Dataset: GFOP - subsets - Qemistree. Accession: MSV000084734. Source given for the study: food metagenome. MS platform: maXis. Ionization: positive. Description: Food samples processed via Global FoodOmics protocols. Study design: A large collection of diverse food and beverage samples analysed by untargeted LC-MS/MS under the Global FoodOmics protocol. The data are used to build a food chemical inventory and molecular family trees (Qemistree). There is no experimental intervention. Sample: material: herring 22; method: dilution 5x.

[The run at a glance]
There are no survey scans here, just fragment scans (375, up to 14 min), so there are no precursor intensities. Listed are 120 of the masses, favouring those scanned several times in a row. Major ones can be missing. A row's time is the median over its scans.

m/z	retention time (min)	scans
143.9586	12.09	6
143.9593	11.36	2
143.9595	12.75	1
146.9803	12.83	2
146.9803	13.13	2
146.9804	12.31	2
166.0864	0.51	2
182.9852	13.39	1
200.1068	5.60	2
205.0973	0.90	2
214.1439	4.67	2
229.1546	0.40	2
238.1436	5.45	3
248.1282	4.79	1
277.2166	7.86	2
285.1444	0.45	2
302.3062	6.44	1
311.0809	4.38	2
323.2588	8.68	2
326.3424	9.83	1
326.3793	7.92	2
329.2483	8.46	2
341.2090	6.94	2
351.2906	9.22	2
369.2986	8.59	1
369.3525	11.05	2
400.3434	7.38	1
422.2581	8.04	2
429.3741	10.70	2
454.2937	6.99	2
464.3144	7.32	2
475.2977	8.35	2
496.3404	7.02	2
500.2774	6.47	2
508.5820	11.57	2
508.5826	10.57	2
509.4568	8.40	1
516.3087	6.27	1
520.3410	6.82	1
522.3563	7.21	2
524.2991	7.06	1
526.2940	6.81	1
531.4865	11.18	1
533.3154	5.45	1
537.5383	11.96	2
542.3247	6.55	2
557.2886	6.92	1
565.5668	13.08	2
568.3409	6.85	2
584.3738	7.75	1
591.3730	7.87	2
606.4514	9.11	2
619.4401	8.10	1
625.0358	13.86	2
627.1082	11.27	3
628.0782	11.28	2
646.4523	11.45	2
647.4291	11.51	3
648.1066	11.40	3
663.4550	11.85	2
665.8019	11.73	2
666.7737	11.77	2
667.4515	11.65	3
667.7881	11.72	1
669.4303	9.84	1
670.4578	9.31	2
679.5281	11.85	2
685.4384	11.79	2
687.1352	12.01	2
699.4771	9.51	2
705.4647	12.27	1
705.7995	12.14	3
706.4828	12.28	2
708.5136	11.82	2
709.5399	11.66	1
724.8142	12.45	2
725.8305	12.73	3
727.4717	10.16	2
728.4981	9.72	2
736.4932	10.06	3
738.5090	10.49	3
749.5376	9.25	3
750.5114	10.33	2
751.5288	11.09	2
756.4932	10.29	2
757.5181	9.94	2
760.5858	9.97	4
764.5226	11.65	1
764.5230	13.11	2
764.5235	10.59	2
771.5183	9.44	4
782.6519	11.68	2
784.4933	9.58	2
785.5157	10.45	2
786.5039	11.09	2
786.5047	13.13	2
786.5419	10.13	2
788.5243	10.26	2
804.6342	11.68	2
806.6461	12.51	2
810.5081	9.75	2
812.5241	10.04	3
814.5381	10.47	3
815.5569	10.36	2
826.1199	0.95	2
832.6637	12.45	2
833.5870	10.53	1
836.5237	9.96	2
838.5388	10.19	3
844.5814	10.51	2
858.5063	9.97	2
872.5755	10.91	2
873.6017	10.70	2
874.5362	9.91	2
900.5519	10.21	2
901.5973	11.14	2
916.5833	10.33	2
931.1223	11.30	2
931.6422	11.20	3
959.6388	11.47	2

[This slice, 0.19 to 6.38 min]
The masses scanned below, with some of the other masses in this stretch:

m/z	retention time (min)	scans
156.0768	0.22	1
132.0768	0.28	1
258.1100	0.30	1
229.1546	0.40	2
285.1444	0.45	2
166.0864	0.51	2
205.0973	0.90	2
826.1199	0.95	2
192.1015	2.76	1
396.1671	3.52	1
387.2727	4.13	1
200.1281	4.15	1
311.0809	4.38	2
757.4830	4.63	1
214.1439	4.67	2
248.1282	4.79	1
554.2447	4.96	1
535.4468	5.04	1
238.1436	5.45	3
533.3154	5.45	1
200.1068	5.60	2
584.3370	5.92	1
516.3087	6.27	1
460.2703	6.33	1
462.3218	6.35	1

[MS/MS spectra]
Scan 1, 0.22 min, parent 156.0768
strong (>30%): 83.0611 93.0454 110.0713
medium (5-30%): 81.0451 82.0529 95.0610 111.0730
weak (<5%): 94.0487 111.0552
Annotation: Level 2: histidine | C6H9N3O2 | [M+H]+ | NC(Cc1cnc[nH]1)C(=O)O.
Annotated peaks: m/z 111.0552 C5H7N2O+ loss of CH3NO | m/z 110.0713 C5H8N3+ histidine immonium | m/z 95.0610 C5H7N2+ loss of CH3NO2 | m/z 93.0454 C5H5N2+ loss of CH5NO2 | m/z 83.0611 C4H7N2+ loss of C2H3NO2 | m/z 81.0451 C4H5N2+ loss of C2H5NO2

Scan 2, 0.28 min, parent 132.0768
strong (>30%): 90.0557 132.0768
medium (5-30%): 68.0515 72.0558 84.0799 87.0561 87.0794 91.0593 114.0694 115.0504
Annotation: C4H9N3O2, seen as [M+H]+. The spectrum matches Creatine, CN(CC(=O)O)C(=N)N (MSI level 2). Regioisomers cannot be ruled out by MS2.
Annotated peaks: m/z 132.0768 precursor | m/z 90.0557 C3H8NO2+ loss of CH2N2 | m/z 87.0561 C3H7N2O+ loss of CH3NO

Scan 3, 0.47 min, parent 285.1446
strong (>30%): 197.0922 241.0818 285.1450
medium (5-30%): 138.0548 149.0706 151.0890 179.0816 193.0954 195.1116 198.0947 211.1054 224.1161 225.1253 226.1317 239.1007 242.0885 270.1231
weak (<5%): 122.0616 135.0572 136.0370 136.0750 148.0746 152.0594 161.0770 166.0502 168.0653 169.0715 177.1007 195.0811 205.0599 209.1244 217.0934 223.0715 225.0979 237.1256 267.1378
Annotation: Palythene, CC=CNC1=C(OC)C(=NCC(=O)O)CC(O)(CO)C1; C13H20N2O5, [M+H]+. No standard was run. Confidence 0.94. Likely class: Carboxylic acids and derivatives.
Annotated peaks: m/z 285.1450 precursor | m/z 270.1231 C12H18N2O5+• | m/z 241.0818 C10H13N2O5+ loss of C3H8 | m/z 226.1317 C11H18N2O3+• | m/z 225.1253 C11H17N2O3+ loss of C2H4O2 | m/z 223.0715 C10H11N2O4+ | m/z 197.0922 C9H13N2O3+ loss of C4H8O2 | m/z 179.0816 C9H11N2O2+ | m/z 149.0706 C8H9N2O+ | m/z 138.0548 C7H8NO2+
Candidates for C13H20N2O5 [M+H]+, with the chance of each: Palythene, CC=CNC1=C(OC)C(=NCC(=O)O)CC(O)(CO)C1, p=0.94 | not listed, p=0.06

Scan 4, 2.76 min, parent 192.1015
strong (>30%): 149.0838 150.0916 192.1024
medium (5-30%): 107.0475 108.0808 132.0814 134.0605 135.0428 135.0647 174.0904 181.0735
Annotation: Composition C11H14NO2+; not identified further. Confidence 1.00. Likely class: Pyridines and derivatives.
Annotated peaks: m/z 192.1024 precursor | m/z 150.0916 C9H12NO+ loss of C2H2O | m/z 149.0838 C9H11NO+• | m/z 134.0605 C8H8NO+ loss of C3H6O | m/z 132.0814 C9H10N+ loss of C2H4O2 | m/z 108.0808 C7H10N+ loss of C4H4O2

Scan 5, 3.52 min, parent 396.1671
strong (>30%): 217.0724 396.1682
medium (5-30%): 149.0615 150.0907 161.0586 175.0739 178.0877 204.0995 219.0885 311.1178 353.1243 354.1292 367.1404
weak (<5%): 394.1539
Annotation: Ion C20H22N5O4+, likely [M+H]+ of C20H21N5O4; structure open. Confidence 0.87.
Annotated peaks: m/z 396.1682 precursor | m/z 367.1404 C19H19N4O4+ loss of CH3N | m/z 353.1243 C18H17N4O4+ loss of C2H5N | m/z 219.0885 C10H11N4O2+ | m/z 217.0724 C10H9N4O2+ | m/z 204.0995 C7H14N3O4+ | m/z 178.0877 C10H12NO2+ | m/z 175.0739 C9H9N3O+• | m/z 161.0586 C8H7N3O+• | m/z 150.0907 C7H10N4+•

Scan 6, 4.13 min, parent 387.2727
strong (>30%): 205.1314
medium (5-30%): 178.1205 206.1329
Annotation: Composition C20H36N4NaO2+; not identified further. Confidence 0.98.
Annotated peaks: m/z 205.1314 C10H18N2NaO+ | m/z 178.1205 C9H17NNaO+

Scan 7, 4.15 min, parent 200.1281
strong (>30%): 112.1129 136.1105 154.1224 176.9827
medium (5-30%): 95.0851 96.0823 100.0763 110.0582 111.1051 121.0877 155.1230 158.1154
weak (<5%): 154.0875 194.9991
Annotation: Ion formula probably C10H18NO3+. The call may need more than this one scan. Confidence 0.72.
Annotated peaks: m/z 154.1224 C9H16NO+ loss of CH2O2 | m/z 154.0875 C8H12NO2+ loss of C2H6O | m/z 112.1129 C7H14N+ loss of C3H4O3 | m/z 100.0763 C5H10NO+ | m/z 95.0851 C7H11+

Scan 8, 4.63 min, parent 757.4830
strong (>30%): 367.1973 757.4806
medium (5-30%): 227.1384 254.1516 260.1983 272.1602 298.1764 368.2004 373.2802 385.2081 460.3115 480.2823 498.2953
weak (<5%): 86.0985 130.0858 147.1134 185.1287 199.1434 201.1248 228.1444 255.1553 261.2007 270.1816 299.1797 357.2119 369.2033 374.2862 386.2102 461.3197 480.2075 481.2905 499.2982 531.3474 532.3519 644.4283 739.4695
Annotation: Formula candidates: C37H70N2NaO12+ 0.53. If right, neutral C37H70N2O12, [M+Na]+. Under C37H70N2NaO12+: assigned ions: 481.2905 C23H42N2NaO7+, 480.2823 C22H42NO10+, 461.3197 C21H46N2NaO7+, 385.2081 C16H33O10+, 367.1973 C16H31O9+, 357.2119 C15H33O9+, 260.1983 C15H27NNaO+, 227.1384 C9H20N2NaO3+, 199.1434 C8H20N2NaO2+, 147.1134 C6H15N2O2+.

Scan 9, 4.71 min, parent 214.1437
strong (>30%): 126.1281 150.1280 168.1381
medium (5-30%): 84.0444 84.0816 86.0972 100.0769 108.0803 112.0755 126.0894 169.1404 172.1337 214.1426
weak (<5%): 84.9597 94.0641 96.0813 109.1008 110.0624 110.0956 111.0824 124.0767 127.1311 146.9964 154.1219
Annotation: Tentatively 4-methyl-2-[[(Z)-4-oxopent-2-en-2-yl]amino]pentanoic acid, CC(=O)C=C(C)NC(CC(C)C)C(=O)O or a related isomer (C11H19NO3, [M+H]+). Confidence 0.52. Likely class: Carboxylic acids and derivatives.
Annotated peaks: m/z 214.1426 precursor | m/z 172.1337 C9H18NO2+ loss of C2H2O | m/z 168.1381 C10H18NO+ loss of CH2O2 | m/z 150.1280 C10H16N+ loss of CH2O2 + H2O | m/z 126.1281 C8H16N+ loss of C3H4O3 | m/z 112.0755 C6H10NO+ | m/z 109.1008 C8H13+ | m/z 108.0803 C7H10N+ | m/z 100.0769 C5H10NO+ | m/z 86.0972 C5H12N+ | m/z 84.0816 C5H10N+ | m/z 84.0444 C4H6NO+

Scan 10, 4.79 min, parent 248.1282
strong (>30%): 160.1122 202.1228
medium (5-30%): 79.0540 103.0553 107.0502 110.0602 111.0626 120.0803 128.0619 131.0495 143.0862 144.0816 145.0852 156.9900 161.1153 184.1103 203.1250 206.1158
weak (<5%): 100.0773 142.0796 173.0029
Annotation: Ion C14H18NO3+, likely [M+H]+ of C14H17NO3; structure open. Confidence 0.95. Likely class: Carboxylic acids and derivatives.
Annotated peaks: m/z 202.1228 C13H16NO+ loss of CH2O2 | m/z 160.1122 C11H14N+ loss of C3H4O3 | m/z 144.0816 C10H10N+ | m/z 143.0862 C11H11+ | m/z 131.0495 C9H7O+ | m/z 128.0619 C10H8+• | m/z 120.0803 C8H10N+ | m/z 110.0602 C6H8NO+ | m/z 107.0502 C7H7O+ | m/z 103.0553 C8H7+ | m/z 79.0540 C6H7+
Candidates for C14H17NO3 [M+H]+, with the chance of each: 2-(4-oxopent-2-en-2-ylamino)-3-phenylpropanoic acid, CC(=O)C=C(C)NC(Cc1ccccc1)C(=O)O, p=0.44 | not listed, p=0.56

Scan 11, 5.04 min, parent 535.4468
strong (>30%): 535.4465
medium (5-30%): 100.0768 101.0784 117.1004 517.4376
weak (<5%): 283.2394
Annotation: Ion formula probably C32H59N2O4+. Confidence 0.90.
Annotated peaks: m/z 535.4465 precursor | m/z 517.4376 C32H57N2O3+ loss of H2O | m/z 283.2394 C16H31N2O2+ | m/z 100.0768 C5H10NO+

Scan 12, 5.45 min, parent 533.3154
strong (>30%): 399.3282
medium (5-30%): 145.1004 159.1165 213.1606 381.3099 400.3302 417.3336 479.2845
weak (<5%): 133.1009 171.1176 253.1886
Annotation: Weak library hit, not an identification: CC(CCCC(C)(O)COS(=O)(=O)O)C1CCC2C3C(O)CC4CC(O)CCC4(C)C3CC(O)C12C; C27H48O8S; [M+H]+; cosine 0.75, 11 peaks.

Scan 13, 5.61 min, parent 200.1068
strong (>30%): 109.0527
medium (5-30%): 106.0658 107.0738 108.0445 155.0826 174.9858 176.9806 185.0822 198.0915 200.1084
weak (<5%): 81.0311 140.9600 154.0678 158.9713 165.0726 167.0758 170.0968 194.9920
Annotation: Ion C13H14NO+, likely [M+H]+ of C13H13NO; structure open. Confidence 0.96. Likely class: Benzene and substituted derivatives.
Annotated peaks: m/z 200.1084 precursor | m/z 109.0527 C6H7NO+• | m/z 108.0445 C6H6NO+ loss of C7H8 | m/z 107.0738 C7H9N+• | m/z 106.0658 C7H8N+ loss of C6H6O

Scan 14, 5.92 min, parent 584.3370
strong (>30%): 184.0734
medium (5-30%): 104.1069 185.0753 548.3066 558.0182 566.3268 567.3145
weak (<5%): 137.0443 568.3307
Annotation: Ion C30H51NO8P+, likely [M+H]+ of C30H50NO8P; structure open. Confidence 0.91. Likely class: Glycerophospholipids.
Annotated peaks: m/z 566.3268 C30H49NO7P+ loss of H2O | m/z 184.0734 C5H15NO4P+ | m/z 137.0443 C4H9O5+ | m/z 104.1069 C5H14NO+

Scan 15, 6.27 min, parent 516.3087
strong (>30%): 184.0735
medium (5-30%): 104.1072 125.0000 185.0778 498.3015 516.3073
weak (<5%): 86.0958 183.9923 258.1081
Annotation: [M+H]+ of LPC 18:4, C26H46NO7P (rule-based lipid annotation). Double-bond position and branching are not determined.
Annotated peaks: m/z 516.3073 precursor | m/z 498.3015 C26H45NO6P+ loss of H2O | m/z 184.0735 C5H15NO4P+ | m/z 125.0000 C2H6O4P+ | m/z 104.1072 C5H14NO+

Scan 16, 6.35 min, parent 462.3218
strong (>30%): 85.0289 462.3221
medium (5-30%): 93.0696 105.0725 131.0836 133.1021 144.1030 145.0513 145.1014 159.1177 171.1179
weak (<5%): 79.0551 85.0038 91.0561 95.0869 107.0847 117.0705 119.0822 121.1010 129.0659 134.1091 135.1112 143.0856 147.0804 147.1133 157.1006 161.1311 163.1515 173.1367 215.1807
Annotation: A weak lead: CAR 20:5;O, C27H43NO5, [M+H]+. Confidence 0.76.
Annotated peaks: m/z 462.3221 precursor | m/z 215.1807 C16H23+ | m/z 171.1179 C13H15+ | m/z 159.1177 C12H15+ | m/z 147.0804 C10H11O+ | m/z 145.1014 C11H13+ | m/z 144.1030 C7H14NO2+ | m/z 143.0856 C11H11+ | m/z 133.1021 C10H13+ | m/z 121.1010 C9H13+ | m/z 117.0705 C9H9+ | m/z 95.0869 C7H11+ | m/z 93.0696 C7H9+ | m/z 85.0289 C4H5O2+ | m/z 79.0551 C6H7+

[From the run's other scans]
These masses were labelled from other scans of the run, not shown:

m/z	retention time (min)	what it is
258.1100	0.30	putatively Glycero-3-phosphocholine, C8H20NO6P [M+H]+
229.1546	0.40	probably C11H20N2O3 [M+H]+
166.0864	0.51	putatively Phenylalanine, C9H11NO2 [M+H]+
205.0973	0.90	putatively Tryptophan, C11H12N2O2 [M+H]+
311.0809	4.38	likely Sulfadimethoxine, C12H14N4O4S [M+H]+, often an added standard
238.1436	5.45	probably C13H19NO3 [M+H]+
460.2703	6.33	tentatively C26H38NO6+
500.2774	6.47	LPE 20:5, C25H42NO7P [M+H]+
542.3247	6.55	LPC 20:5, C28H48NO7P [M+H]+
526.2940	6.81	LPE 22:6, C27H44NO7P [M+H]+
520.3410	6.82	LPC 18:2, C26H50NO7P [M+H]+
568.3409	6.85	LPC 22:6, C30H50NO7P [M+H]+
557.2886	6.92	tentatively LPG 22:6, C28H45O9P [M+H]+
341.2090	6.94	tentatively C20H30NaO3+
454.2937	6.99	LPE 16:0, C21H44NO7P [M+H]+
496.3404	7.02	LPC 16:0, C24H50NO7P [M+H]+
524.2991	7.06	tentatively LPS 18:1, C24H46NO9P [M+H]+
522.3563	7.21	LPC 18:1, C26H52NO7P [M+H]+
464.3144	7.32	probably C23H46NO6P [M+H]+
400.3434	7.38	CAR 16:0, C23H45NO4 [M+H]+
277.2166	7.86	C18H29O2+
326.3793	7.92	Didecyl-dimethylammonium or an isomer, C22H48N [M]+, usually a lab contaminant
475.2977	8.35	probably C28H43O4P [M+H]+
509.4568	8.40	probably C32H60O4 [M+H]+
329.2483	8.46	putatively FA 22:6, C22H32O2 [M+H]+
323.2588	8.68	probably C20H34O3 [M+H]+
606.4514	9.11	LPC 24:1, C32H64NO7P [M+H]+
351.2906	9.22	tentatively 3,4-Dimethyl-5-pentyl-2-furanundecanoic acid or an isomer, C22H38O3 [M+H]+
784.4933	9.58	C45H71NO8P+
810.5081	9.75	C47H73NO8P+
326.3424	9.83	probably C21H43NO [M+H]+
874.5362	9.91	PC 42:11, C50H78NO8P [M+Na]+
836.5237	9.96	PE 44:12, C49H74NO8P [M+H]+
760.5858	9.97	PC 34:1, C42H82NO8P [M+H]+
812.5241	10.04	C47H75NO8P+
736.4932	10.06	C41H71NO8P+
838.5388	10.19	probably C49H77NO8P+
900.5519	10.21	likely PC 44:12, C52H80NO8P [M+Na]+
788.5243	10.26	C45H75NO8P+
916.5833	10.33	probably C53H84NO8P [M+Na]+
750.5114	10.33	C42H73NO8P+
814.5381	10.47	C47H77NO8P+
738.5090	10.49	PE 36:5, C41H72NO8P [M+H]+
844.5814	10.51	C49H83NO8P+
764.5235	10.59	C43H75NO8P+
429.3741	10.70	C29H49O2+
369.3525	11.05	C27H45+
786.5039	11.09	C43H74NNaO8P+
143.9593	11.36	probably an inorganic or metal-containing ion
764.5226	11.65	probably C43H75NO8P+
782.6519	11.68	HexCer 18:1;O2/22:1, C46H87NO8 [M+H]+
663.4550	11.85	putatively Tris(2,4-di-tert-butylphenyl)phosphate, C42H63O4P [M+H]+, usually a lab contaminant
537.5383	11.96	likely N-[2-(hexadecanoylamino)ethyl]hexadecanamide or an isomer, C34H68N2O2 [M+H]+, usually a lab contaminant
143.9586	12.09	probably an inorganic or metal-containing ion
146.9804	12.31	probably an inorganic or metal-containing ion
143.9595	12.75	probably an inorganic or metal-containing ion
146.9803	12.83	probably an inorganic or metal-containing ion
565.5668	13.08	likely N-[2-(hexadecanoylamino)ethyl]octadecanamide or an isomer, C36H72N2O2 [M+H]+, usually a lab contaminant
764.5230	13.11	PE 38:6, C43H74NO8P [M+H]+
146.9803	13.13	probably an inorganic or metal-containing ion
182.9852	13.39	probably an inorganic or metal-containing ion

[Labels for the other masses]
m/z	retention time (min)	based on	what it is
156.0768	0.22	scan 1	putatively histidine, C6H9N3O2 [M+H]+
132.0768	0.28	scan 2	putatively Creatine, C4H9N3O2 [M+H]+
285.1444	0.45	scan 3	Palythene, C13H20N2O5 [M+H]+
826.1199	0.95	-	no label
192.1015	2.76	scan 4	C11H14NO2+
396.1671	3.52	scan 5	probably C20H21N5O4 [M+H]+
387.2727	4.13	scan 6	C20H36N4NaO2+
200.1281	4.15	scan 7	tentatively C10H18NO3+
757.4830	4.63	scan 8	no label
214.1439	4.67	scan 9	tentatively 4-methyl-2-[[(Z)-4-oxopent-2-en-2-yl]amino]pentanoic acid or an isomer, C11H19NO3 [M+H]+
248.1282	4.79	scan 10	probably C14H17NO3 [M+H]+
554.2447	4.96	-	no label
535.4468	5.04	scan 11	tentatively C32H59N2O4+
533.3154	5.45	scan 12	no label
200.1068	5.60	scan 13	probably C13H13NO [M+H]+
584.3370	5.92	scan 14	probably C30H50NO8P [M+H]+
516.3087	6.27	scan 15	LPC 18:4, C26H46NO7P [M+H]+
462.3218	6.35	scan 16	tentatively CAR 20:5;O, C27H43NO5 [M+H]+
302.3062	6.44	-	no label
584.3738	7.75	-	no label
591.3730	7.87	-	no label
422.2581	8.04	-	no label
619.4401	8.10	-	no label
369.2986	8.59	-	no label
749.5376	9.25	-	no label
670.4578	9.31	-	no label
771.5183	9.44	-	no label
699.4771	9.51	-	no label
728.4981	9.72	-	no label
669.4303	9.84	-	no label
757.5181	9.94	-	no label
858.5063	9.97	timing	probably [M+Na]+ of the molecule that gives 836.5237 (PE 44:12)
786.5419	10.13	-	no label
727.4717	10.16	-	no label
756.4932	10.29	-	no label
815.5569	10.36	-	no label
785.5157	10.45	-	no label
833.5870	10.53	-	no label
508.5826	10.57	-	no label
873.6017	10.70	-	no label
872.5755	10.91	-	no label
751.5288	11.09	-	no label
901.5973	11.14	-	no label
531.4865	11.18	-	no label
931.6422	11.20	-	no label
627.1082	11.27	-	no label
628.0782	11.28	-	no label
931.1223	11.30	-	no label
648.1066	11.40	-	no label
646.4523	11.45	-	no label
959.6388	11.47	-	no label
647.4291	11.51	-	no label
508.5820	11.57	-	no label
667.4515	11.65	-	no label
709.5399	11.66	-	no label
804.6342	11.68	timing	probably [M+Na]+ of the molecule that gives 782.6519 (HexCer 18:1;O2/22:1)
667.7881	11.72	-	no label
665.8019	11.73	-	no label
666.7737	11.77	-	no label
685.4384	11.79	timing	probably [M+Na]+ of the molecule that gives 663.4550 (putatively Tris(2,4-di-tert-butylphenyl)phosphate), usually a lab contaminant
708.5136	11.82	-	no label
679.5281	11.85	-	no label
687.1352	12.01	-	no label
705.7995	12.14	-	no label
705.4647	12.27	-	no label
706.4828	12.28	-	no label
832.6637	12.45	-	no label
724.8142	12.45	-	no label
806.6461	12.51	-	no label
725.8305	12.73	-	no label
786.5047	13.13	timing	probably [M+Na]+ of the molecule that gives 764.5230 (PE 38:6)
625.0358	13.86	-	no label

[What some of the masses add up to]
- At 9.96 min, 2 masses probably come from one molecule, PE 44:12 (C49H74NO8P): 836.5237 [M+H]+ and 858.5063 [M+Na]+.
- At 11.68 min, 2 masses probably come from one molecule, HexCer 18:1;O2/22:1 (C46H87NO8): 782.6519 [M+H]+ and 804.6342 [M+Na]+.
- At 11.85 min, 2 masses probably come from one molecule, putatively Tris(2,4-di-tert-butylphenyl)phosphate (C42H63O4P), usually a lab contaminant: 663.4550 [M+H]+ and 685.4384 [M+Na]+.
- At 13.11 min, 2 masses probably come from one molecule, PE 38:6 (C43H74NO8P): 764.5230 [M+H]+ and 786.5047 [M+Na]+.